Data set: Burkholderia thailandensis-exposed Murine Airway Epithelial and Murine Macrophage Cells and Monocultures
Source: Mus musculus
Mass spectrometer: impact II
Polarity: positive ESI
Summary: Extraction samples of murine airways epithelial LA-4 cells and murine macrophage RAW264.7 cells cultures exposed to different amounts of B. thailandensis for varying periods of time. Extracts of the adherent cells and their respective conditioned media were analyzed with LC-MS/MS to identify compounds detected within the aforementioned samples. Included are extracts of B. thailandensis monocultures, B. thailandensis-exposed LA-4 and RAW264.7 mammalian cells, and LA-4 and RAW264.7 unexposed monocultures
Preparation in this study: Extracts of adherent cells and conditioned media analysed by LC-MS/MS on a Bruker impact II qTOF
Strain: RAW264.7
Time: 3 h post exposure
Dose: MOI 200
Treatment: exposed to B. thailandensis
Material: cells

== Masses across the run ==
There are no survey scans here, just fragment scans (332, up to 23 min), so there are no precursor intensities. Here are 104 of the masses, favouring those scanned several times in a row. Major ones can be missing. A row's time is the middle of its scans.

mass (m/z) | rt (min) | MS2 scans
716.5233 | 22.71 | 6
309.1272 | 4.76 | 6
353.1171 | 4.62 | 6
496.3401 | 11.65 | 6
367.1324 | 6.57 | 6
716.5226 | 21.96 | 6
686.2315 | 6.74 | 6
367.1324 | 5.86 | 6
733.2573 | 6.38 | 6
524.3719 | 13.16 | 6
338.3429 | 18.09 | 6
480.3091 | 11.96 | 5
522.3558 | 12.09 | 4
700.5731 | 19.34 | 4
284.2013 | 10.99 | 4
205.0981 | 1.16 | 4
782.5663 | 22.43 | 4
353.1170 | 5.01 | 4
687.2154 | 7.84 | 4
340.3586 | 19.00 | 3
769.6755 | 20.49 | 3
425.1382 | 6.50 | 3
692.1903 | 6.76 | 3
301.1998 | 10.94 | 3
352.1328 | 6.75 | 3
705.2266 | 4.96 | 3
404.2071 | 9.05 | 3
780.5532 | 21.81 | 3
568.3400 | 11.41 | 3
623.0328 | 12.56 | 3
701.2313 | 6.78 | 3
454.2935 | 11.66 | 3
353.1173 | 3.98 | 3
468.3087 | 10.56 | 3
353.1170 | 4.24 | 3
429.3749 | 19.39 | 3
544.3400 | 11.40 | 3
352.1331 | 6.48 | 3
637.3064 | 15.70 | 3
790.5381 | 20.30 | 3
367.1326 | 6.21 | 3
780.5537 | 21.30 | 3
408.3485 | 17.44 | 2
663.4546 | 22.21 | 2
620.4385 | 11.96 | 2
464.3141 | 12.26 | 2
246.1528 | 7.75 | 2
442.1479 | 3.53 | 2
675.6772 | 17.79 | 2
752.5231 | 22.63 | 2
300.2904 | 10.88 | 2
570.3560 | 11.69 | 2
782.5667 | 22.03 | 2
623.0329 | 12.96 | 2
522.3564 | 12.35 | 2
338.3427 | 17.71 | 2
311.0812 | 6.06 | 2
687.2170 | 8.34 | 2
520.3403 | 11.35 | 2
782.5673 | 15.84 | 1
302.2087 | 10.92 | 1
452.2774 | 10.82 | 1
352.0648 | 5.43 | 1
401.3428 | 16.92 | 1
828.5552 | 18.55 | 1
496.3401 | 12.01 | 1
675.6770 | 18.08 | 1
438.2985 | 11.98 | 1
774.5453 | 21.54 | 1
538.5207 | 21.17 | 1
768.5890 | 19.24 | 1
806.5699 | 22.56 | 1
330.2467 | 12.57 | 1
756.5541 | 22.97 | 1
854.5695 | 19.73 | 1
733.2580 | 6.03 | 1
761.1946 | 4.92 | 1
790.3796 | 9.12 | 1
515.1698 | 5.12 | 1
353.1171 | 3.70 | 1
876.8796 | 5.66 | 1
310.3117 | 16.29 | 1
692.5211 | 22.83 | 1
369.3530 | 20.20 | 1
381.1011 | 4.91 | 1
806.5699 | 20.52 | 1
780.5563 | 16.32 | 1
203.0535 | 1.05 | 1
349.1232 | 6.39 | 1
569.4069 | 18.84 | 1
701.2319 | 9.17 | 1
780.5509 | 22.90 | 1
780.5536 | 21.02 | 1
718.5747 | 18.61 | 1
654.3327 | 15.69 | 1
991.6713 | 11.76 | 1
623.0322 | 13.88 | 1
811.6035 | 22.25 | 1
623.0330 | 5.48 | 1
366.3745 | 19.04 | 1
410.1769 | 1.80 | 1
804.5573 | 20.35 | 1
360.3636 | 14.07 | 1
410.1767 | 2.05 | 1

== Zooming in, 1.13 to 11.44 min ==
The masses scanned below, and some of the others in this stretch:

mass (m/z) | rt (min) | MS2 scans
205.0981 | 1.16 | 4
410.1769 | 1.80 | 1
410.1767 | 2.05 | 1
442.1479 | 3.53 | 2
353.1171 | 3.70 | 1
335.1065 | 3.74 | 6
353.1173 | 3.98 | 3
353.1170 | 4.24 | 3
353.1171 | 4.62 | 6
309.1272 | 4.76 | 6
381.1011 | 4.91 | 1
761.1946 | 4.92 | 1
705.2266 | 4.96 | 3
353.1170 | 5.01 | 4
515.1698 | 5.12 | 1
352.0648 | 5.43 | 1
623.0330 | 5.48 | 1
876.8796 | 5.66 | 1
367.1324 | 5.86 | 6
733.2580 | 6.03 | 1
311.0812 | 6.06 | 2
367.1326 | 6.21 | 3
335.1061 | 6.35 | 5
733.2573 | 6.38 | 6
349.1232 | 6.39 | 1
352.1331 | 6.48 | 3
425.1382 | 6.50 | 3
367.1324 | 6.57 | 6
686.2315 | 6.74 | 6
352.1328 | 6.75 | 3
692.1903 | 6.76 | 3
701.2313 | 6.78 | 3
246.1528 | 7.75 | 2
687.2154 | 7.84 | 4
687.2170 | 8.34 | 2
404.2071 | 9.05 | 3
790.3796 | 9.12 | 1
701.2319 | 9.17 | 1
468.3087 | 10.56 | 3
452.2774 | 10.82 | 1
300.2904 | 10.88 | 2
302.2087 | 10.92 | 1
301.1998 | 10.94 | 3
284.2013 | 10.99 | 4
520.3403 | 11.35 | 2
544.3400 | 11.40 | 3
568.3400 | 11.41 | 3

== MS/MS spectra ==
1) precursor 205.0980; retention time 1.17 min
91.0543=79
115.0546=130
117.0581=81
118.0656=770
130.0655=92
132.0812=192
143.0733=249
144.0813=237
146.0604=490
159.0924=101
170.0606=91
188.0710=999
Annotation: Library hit: Tryptophan; C11H12N2O2; [M+H]+; NC(Cc1c[nH]c2ccccc12)C(=O)O. Belongs to Organoheterocyclic compounds > Indoles and derivatives.

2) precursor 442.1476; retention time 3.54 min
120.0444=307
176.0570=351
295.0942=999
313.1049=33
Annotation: C19H19N7O6, seen as [M+H]+; assigned to folic acid, Nc1nc(=O)c2nc(CNc3ccc(C(=O)NC(CCC(=O)O)C(=O)O)cc3)cnc2[nH]1. Confidence 0.98. Class: Carboxylic acids and derivatives.
Chance of each structure for C19H19N7O6 [M+H]+: folic acid, Nc1nc(=O)c2nc(CNc3ccc(C(=O)NC(CCC(=O)O)C(=O)O)cc3)cnc2[nH]1, p=0.98; not listed, p=0.02

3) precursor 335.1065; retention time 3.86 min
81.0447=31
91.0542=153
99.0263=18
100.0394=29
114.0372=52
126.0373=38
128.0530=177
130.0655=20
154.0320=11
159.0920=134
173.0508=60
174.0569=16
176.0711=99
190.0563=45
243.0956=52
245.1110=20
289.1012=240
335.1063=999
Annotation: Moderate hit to Penicillin G, C12SC(C)(C)C(C(=O)O)N1C(=O)C2NC(=O)Cc1ccccc1; C16H18N2O4S as [M+H]+. The formula is firmer than the structure. (Organic acids and derivatives / Carboxylic acids and derivatives)

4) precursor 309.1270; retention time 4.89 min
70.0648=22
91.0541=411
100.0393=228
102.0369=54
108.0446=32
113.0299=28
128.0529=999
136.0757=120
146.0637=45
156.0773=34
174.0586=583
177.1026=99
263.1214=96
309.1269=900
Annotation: Fragments: 174.0586 C7H12NO2S+, 128.0529 C6H10NS+. Ion formula C15H21N2O3S+; adduct and structure open. Confidence 1.00. Class: Carboxylic acids and derivatives.

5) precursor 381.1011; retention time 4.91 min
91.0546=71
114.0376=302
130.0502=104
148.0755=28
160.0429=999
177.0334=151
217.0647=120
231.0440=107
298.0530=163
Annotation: Small ions: 130.0502 C5H8NO3+, 91.0546 C7H7+.

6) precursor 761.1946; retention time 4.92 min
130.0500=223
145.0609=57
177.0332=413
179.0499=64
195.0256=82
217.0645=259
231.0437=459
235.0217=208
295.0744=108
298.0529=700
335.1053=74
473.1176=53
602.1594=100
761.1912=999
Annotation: Small ions: 145.0609 C5H9N2O3+, 130.0500 C5H8NO3+.

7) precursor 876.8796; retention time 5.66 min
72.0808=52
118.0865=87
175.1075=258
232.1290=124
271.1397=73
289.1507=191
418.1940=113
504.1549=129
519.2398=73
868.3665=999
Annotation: Small ions: 118.0865 C5H12NO2+, 72.0808 C4H10N+.

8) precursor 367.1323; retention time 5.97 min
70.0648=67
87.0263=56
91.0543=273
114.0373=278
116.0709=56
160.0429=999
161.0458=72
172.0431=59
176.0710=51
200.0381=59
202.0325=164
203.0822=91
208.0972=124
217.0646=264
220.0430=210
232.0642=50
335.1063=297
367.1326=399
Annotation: Neutral losses: CH4O to 335.1063. Assigned ions: 335.1063 C16H19N2O4S+, 160.0429 C6H10NO2S+. [M+H]+ of C17H22N2O5S, probably COC(=O)C(NC(=O)Cc1ccccc1)C1NC(C(=O)O)C(C)(C)S1. Confidence 0.70. Class: Carboxylic acids and derivatives.
Chance of each structure for C17H22N2O5S [M+H]+: COC(=O)C(NC(=O)Cc1ccccc1)C1NC(C(=O)O)C(C)(C)S1, p=0.70; not listed, p=0.30

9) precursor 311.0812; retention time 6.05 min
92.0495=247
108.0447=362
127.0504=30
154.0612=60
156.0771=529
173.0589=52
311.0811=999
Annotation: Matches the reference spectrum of Sulfadimethoxine. Formula C12H14N4O4S, ion [M+H]+, structure COc1cc(NS(=O)(=O)c2ccc(N)cc2)nc(OC)n1. Stereochemistry is not determined. Compound class: Benzene and substituted derivatives.

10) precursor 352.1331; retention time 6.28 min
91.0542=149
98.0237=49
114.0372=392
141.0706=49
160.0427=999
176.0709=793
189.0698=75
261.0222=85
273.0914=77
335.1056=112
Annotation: Peaks explained: 176.0709 C10H10NO2+, 160.0427 C6H10NO2S+, 114.0372 C5H8NS+, 91.0542 C7H7+. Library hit: Penicillin G; C16H18N2O4S; [M+NH4]+; N(C(=O)Cc1ccccc1)C1C(=O)N2C1SC(C)(C)C2C(=O)O. Belongs to Carboxylic acids and derivatives.

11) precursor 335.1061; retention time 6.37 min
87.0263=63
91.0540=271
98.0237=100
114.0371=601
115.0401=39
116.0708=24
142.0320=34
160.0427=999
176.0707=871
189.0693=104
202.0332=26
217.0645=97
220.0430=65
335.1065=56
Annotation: Diagnostic: 91.0540 benzyl/tropylium. C16H18N2O4S, seen as [M+H]+. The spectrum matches Penicillin G, CC1(C)SC2C(NC(=O)Cc3ccccc3)C(=O)N2C1C(=O)O (MSI level 2). A positional isomer or stereoisomer could give the same spectrum. Class: Organic acids and derivatives / Carboxylic acids and derivatives.

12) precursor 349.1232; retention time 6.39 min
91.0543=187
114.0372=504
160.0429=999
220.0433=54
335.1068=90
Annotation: Fragments: 335.1068 C16H19N2O4S+, 220.0433 C11H10NO2S+, 160.0429 C6H10NO2S+, 114.0372 C5H8NS+, 91.0543 C7H7+. Tentatively CC1(C)SC2C(NC(=O)CCc3ccccc3)C(=O)N2C1C(=O)O or a related isomer (C17H20N2O4S, [M+H]+). Confidence 0.51. Class: Peptidomimetics.

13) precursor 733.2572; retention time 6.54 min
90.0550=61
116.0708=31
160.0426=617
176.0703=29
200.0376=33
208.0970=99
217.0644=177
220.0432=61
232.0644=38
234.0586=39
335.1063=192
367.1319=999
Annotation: Fragments: 220.0432 C11H10NO2S+, 208.0970 C11H14NO3+, 160.0426 C6H10NO2S+, 90.0550 C3H8NO2+. Ion formula C34H45N4O10S2+; adduct and structure open. Confidence 0.97. Class: Carboxylic acids and derivatives.

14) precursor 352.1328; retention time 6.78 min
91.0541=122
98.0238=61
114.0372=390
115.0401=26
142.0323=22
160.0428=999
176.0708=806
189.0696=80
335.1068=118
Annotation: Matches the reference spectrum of Penicillin G. Formula C16H18N2O4S, ion [M+NH4]+, structure S1C2C(NC(=O)Cc3ccccc3)C(=O)N2C(C(=O)O)C1(C)C. Class: Organic acids and derivatives / Carboxylic acids and derivatives.

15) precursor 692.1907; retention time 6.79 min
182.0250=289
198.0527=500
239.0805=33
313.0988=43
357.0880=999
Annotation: Best ion formula, uncertain: C32H36N4NaO8S2+. The selected precursor is its M+1 isotope peak. Confidence 0.60.

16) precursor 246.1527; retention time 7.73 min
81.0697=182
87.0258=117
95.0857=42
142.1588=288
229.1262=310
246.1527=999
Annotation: Ion C12H24NO2S+, likely [M+H]+ of C12H23NO2S; structure open. Confidence 0.91.

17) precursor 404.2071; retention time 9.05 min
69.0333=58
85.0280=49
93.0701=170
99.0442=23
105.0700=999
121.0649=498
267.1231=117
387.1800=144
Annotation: Peaks explained: 121.0649 C8H9O+, 105.0700 C8H9+, 93.0701 C7H9+. Ion C22H30NO6+, likely [M+NH4]+ of C22H26O6; structure open. Confidence 0.96.
Chance of each structure for C22H26O6 [M+NH4]+: Cc1ccc(C2OC3COC(c4ccc(C)cc4)OC3C(C(O)CO)O2)cc1, p=0.47; Cc1cccc(C2OC3COC(c4cccc(C)c4)OC3C(C(O)CO)O2)c1, p=0.06; Cc1ccccc1C1OC2COC(c3ccccc3C)OC2C(C(O)CO)O1, p=0.05; Cc1ccc(C2OCC(C3OC(c4ccc(C)cc4)OC3C(O)CO)O2)cc1, p=0.04; not listed, p=0.38

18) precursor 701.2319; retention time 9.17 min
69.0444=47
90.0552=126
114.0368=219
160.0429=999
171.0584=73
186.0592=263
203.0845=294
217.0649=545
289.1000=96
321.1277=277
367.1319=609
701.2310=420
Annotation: Best ion formula, uncertain: C33H41N4O9S2+. Confidence 0.57.

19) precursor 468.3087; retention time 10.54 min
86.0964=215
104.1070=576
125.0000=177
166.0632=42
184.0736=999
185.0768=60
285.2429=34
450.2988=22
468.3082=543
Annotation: Fragments: 125.0000 C2H6O4P+, 104.1070 C5H14NO+, 86.0964 C5H12N+. [M+H]+ of LPC 14:0, C22H46NO7P (rule-based lipid annotation). Branching and the place of the chain on the backbone are not determined.

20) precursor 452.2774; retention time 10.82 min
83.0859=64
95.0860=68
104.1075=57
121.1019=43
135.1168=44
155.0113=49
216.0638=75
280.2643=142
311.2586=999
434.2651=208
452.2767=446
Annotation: [M+H]+ of LPE 16:1, C21H42NO7P (rule-based lipid annotation).

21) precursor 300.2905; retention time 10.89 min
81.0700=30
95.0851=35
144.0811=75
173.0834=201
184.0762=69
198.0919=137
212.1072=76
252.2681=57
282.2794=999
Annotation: Neutral losses: H2O to 282.2794. A weak lead: SPB 18:1;O2, C18H37NO2, [M+H]+. Confidence 0.56.

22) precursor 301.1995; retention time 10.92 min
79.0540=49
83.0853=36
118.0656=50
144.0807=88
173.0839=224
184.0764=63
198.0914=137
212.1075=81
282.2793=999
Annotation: Ion formula C19H26NO2+; adduct and structure open. The selected precursor is its M+1 isotope peak.

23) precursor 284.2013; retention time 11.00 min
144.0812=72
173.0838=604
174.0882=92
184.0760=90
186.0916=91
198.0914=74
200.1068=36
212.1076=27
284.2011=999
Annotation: Tentatively 3-methyl-2-[(E)-non-2-enyl]-1H-quinolin-4-one, CCCCCCC=CCc1[nH]c2ccccc2c(=O)c1C (C19H25NO, [M+H]+). Confidence 0.62. Class: Quinolines and derivatives.
Chance of each structure for C19H25NO [M+H]+: 3-methyl-2-[(E)-non-2-enyl]-1H-quinolin-4-one, CCCCCCC=CCc1[nH]c2ccccc2c(=O)c1C, p=0.62; 2-methyl-3-[(Z)-non-2-enyl]-1H-quinolin-4-one, CCCCCCC=CCc1c(C)[nH]c2ccccc2c1=O, p=0.06; not listed, p=0.32

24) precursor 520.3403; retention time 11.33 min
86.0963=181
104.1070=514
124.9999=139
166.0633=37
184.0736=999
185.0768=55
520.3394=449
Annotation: lysophosphatidylcholine; LPC 18:2; C26H50NO7P; [M+H]+. Double-bond position and branching are not determined.

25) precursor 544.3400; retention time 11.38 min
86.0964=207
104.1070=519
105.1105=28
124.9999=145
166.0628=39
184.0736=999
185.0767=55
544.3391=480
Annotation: Peaks explained: 124.9999 C2H6O4P+, 104.1070 C5H14NO+, 86.0964 C5H12N+. Fragments are those of a lysophosphatidylcholine. Mass fits LPC 20:4, C28H50NO7P, as [M+H]+. The chain is known only by its carbons and double bonds.

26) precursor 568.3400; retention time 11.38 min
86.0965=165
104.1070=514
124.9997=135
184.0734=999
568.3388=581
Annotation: Fragment formulas: 124.9997 C2H6O4P+, 104.1070 C5H14NO+, 86.0965 C5H12N+. LPC 22:6, C30H50NO7P, [M+H]+; lysophosphatidylcholine by its class-specific fragments.

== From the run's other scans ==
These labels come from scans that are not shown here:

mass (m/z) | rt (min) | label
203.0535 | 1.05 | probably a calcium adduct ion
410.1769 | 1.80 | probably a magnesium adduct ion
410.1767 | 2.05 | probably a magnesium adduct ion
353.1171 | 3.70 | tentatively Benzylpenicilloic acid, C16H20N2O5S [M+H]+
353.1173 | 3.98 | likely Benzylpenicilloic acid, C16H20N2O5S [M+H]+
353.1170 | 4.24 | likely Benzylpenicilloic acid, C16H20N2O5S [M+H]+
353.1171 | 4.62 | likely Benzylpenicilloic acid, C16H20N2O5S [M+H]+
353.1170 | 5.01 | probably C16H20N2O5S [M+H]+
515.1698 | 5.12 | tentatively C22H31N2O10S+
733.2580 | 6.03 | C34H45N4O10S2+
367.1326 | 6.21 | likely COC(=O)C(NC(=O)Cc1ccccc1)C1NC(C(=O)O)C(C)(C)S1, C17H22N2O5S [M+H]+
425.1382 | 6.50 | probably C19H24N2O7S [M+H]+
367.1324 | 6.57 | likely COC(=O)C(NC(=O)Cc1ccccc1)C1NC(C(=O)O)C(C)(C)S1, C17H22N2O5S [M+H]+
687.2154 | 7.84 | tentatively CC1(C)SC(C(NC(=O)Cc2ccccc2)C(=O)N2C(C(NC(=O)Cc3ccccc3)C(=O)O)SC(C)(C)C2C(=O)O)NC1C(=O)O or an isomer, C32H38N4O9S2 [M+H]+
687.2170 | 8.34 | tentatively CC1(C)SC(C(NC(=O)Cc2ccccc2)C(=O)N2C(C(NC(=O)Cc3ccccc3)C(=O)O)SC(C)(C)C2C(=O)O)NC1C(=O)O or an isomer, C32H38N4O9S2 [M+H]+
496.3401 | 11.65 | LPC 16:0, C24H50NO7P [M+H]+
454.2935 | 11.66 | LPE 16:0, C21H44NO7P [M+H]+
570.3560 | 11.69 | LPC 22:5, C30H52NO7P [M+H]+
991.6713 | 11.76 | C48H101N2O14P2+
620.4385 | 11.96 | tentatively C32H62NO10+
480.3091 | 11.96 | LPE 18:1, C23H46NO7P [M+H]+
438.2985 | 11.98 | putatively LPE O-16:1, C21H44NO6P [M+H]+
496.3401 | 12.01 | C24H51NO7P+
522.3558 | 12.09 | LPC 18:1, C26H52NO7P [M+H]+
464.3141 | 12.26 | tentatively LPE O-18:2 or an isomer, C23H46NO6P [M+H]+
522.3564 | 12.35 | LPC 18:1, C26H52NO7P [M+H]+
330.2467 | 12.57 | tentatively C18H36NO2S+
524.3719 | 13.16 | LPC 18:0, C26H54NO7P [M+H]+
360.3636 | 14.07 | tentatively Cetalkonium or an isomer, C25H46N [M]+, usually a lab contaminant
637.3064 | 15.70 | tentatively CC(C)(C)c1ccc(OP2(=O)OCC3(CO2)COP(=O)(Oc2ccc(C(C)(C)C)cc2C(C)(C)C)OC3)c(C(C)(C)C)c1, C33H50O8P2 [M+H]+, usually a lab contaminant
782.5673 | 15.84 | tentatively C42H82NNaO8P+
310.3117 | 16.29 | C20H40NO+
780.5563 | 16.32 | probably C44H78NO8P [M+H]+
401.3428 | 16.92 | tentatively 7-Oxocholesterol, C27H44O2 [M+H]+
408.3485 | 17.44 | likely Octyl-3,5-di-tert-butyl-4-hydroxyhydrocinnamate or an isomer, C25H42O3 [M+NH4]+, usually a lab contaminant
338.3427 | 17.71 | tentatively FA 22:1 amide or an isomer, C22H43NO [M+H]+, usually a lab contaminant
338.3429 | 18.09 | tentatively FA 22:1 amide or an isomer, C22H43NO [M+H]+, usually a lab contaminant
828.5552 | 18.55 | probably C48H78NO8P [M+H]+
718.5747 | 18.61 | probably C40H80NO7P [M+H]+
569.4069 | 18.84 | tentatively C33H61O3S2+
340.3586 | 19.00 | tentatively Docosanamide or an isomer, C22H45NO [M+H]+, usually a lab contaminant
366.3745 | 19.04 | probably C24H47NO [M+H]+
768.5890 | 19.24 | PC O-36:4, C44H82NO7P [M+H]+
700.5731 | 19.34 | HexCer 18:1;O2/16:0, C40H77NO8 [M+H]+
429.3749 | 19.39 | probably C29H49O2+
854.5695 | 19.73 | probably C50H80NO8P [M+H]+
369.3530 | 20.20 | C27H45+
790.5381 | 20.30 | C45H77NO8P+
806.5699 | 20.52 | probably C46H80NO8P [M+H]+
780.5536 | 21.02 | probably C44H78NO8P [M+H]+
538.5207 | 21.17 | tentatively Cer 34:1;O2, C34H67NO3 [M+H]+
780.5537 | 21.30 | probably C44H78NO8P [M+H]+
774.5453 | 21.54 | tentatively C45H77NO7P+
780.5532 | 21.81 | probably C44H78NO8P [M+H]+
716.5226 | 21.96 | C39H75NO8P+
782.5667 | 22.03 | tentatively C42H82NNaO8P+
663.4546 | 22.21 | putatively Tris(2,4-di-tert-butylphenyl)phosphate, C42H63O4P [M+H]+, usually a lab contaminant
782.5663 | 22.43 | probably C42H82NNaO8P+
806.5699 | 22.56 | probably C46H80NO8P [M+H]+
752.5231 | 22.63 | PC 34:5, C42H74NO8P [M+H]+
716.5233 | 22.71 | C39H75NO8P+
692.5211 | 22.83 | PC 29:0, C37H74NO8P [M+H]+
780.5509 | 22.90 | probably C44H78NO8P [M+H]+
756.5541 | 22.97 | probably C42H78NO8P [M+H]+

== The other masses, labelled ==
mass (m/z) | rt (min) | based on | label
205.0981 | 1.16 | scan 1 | putatively Tryptophan, C11H12N2O2 [M+H]+
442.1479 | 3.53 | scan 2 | folic acid, C19H19N7O6 [M+H]+
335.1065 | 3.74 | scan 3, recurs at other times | tentatively Penicillin G or an isomer, C16H18N2O4S [M+H]+ (perhaps background, or a peak's tail)
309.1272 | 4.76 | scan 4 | C15H21N2O3S+
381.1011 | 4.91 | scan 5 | unknown
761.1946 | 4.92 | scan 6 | unknown
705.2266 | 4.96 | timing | probably [2M+H]+ of the molecule that gives 353.1170 (C16H20N2O5S)
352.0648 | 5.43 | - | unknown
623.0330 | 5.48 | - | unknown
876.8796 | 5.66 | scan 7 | unknown
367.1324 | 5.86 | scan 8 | likely COC(=O)C(NC(=O)Cc1ccccc1)C1NC(C(=O)O)C(C)(C)S1, C17H22N2O5S [M+H]+
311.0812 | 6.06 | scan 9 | putatively Sulfadimethoxine, C12H14N4O4S [M+H]+, often an added standard
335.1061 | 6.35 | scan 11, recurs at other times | putatively Penicillin G, C16H18N2O4S [M+H]+ (perhaps background, or a peak's tail)
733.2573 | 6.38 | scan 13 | C34H45N4O10S2+
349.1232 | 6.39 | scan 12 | tentatively CC1(C)SC2C(NC(=O)CCc3ccccc3)C(=O)N2C1C(=O)O or an isomer, C17H20N2O4S [M+H]+
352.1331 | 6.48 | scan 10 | putatively Penicillin G, C16H18N2O4S [M+NH4]+
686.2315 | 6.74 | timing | probably [2M+NH4]+ of the molecule that gives 352.1328 (putatively Penicillin G)
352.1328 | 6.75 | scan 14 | putatively Penicillin G, C16H18N2O4S [M+NH4]+
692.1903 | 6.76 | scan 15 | perhaps an isotope peak of C32H36N4NaO8S2+
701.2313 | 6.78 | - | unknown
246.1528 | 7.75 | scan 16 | probably C12H23NO2S [M+H]+
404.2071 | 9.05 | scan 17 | probably C22H26O6 [M+NH4]+
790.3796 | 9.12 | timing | probably [2M+NH4]+ of the molecule that gives 404.2071 (C22H26O6)
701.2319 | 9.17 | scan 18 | tentatively C33H41N4O9S2+
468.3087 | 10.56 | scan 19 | LPC 14:0, C22H46NO7P [M+H]+
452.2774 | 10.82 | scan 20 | LPE 16:1, C21H42NO7P [M+H]+
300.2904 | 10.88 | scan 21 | tentatively SPB 18:1;O2, C18H37NO2 [M+H]+
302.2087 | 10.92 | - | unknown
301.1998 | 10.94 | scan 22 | perhaps an isotope peak of C19H26NO2+
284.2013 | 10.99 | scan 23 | tentatively 3-methyl-2-[(E)-non-2-enyl]-1H-quinolin-4-one, C19H25NO [M+H]+
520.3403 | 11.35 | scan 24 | LPC 18:2, C26H50NO7P [M+H]+
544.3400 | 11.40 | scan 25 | LPC 20:4, C28H50NO7P [M+H]+
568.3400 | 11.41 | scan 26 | LPC 22:6, C30H50NO7P [M+H]+
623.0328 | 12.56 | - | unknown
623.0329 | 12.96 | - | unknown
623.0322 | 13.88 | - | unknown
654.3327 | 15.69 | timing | probably [M+NH4]+ of the molecule that gives 637.3064 (C33H50O8P2), usually a lab contaminant
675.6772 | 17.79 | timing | probably [2M+H]+ of the molecule that gives 338.3427 (tentatively FA 22:1 amide or an isomer), usually a lab contaminant
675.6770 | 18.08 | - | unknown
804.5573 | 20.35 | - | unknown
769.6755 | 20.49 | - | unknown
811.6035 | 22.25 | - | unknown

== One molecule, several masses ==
- At 5.01 min, 2 masses probably come from one molecule, C16H20N2O5S: 353.1170 [M+H]+ and 705.2266 [2M+H]+.
- At 6.75 min, 2 masses probably come from one molecule, putatively Penicillin G (C16H18N2O4S): 352.1328 [M+NH4]+ and 686.2315 [2M+NH4]+.
- At 9.05 min, 2 masses probably come from one molecule, C22H26O6: 404.2071 [M+NH4]+ and 790.3796 [2M+NH4]+.
- At 15.70 min, 2 masses probably come from one molecule, tentatively CC(C)(C)c1ccc(OP2(=O)OCC3(CO2)COP(=O)(Oc2ccc(C(C)(C)C)cc2C(C)(C)C)OC3)c(C(C)(C)C)c1 (C33H50O8P2), usually a lab contaminant: 637.3064 [M+H]+ and 654.3327 [M+NH4]+.
- At 17.71 min, 2 masses probably come from one molecule, tentatively FA 22:1 amide or an isomer (C22H43NO), usually a lab contaminant: 338.3427 [M+H]+ and 675.6772 [2M+H]+.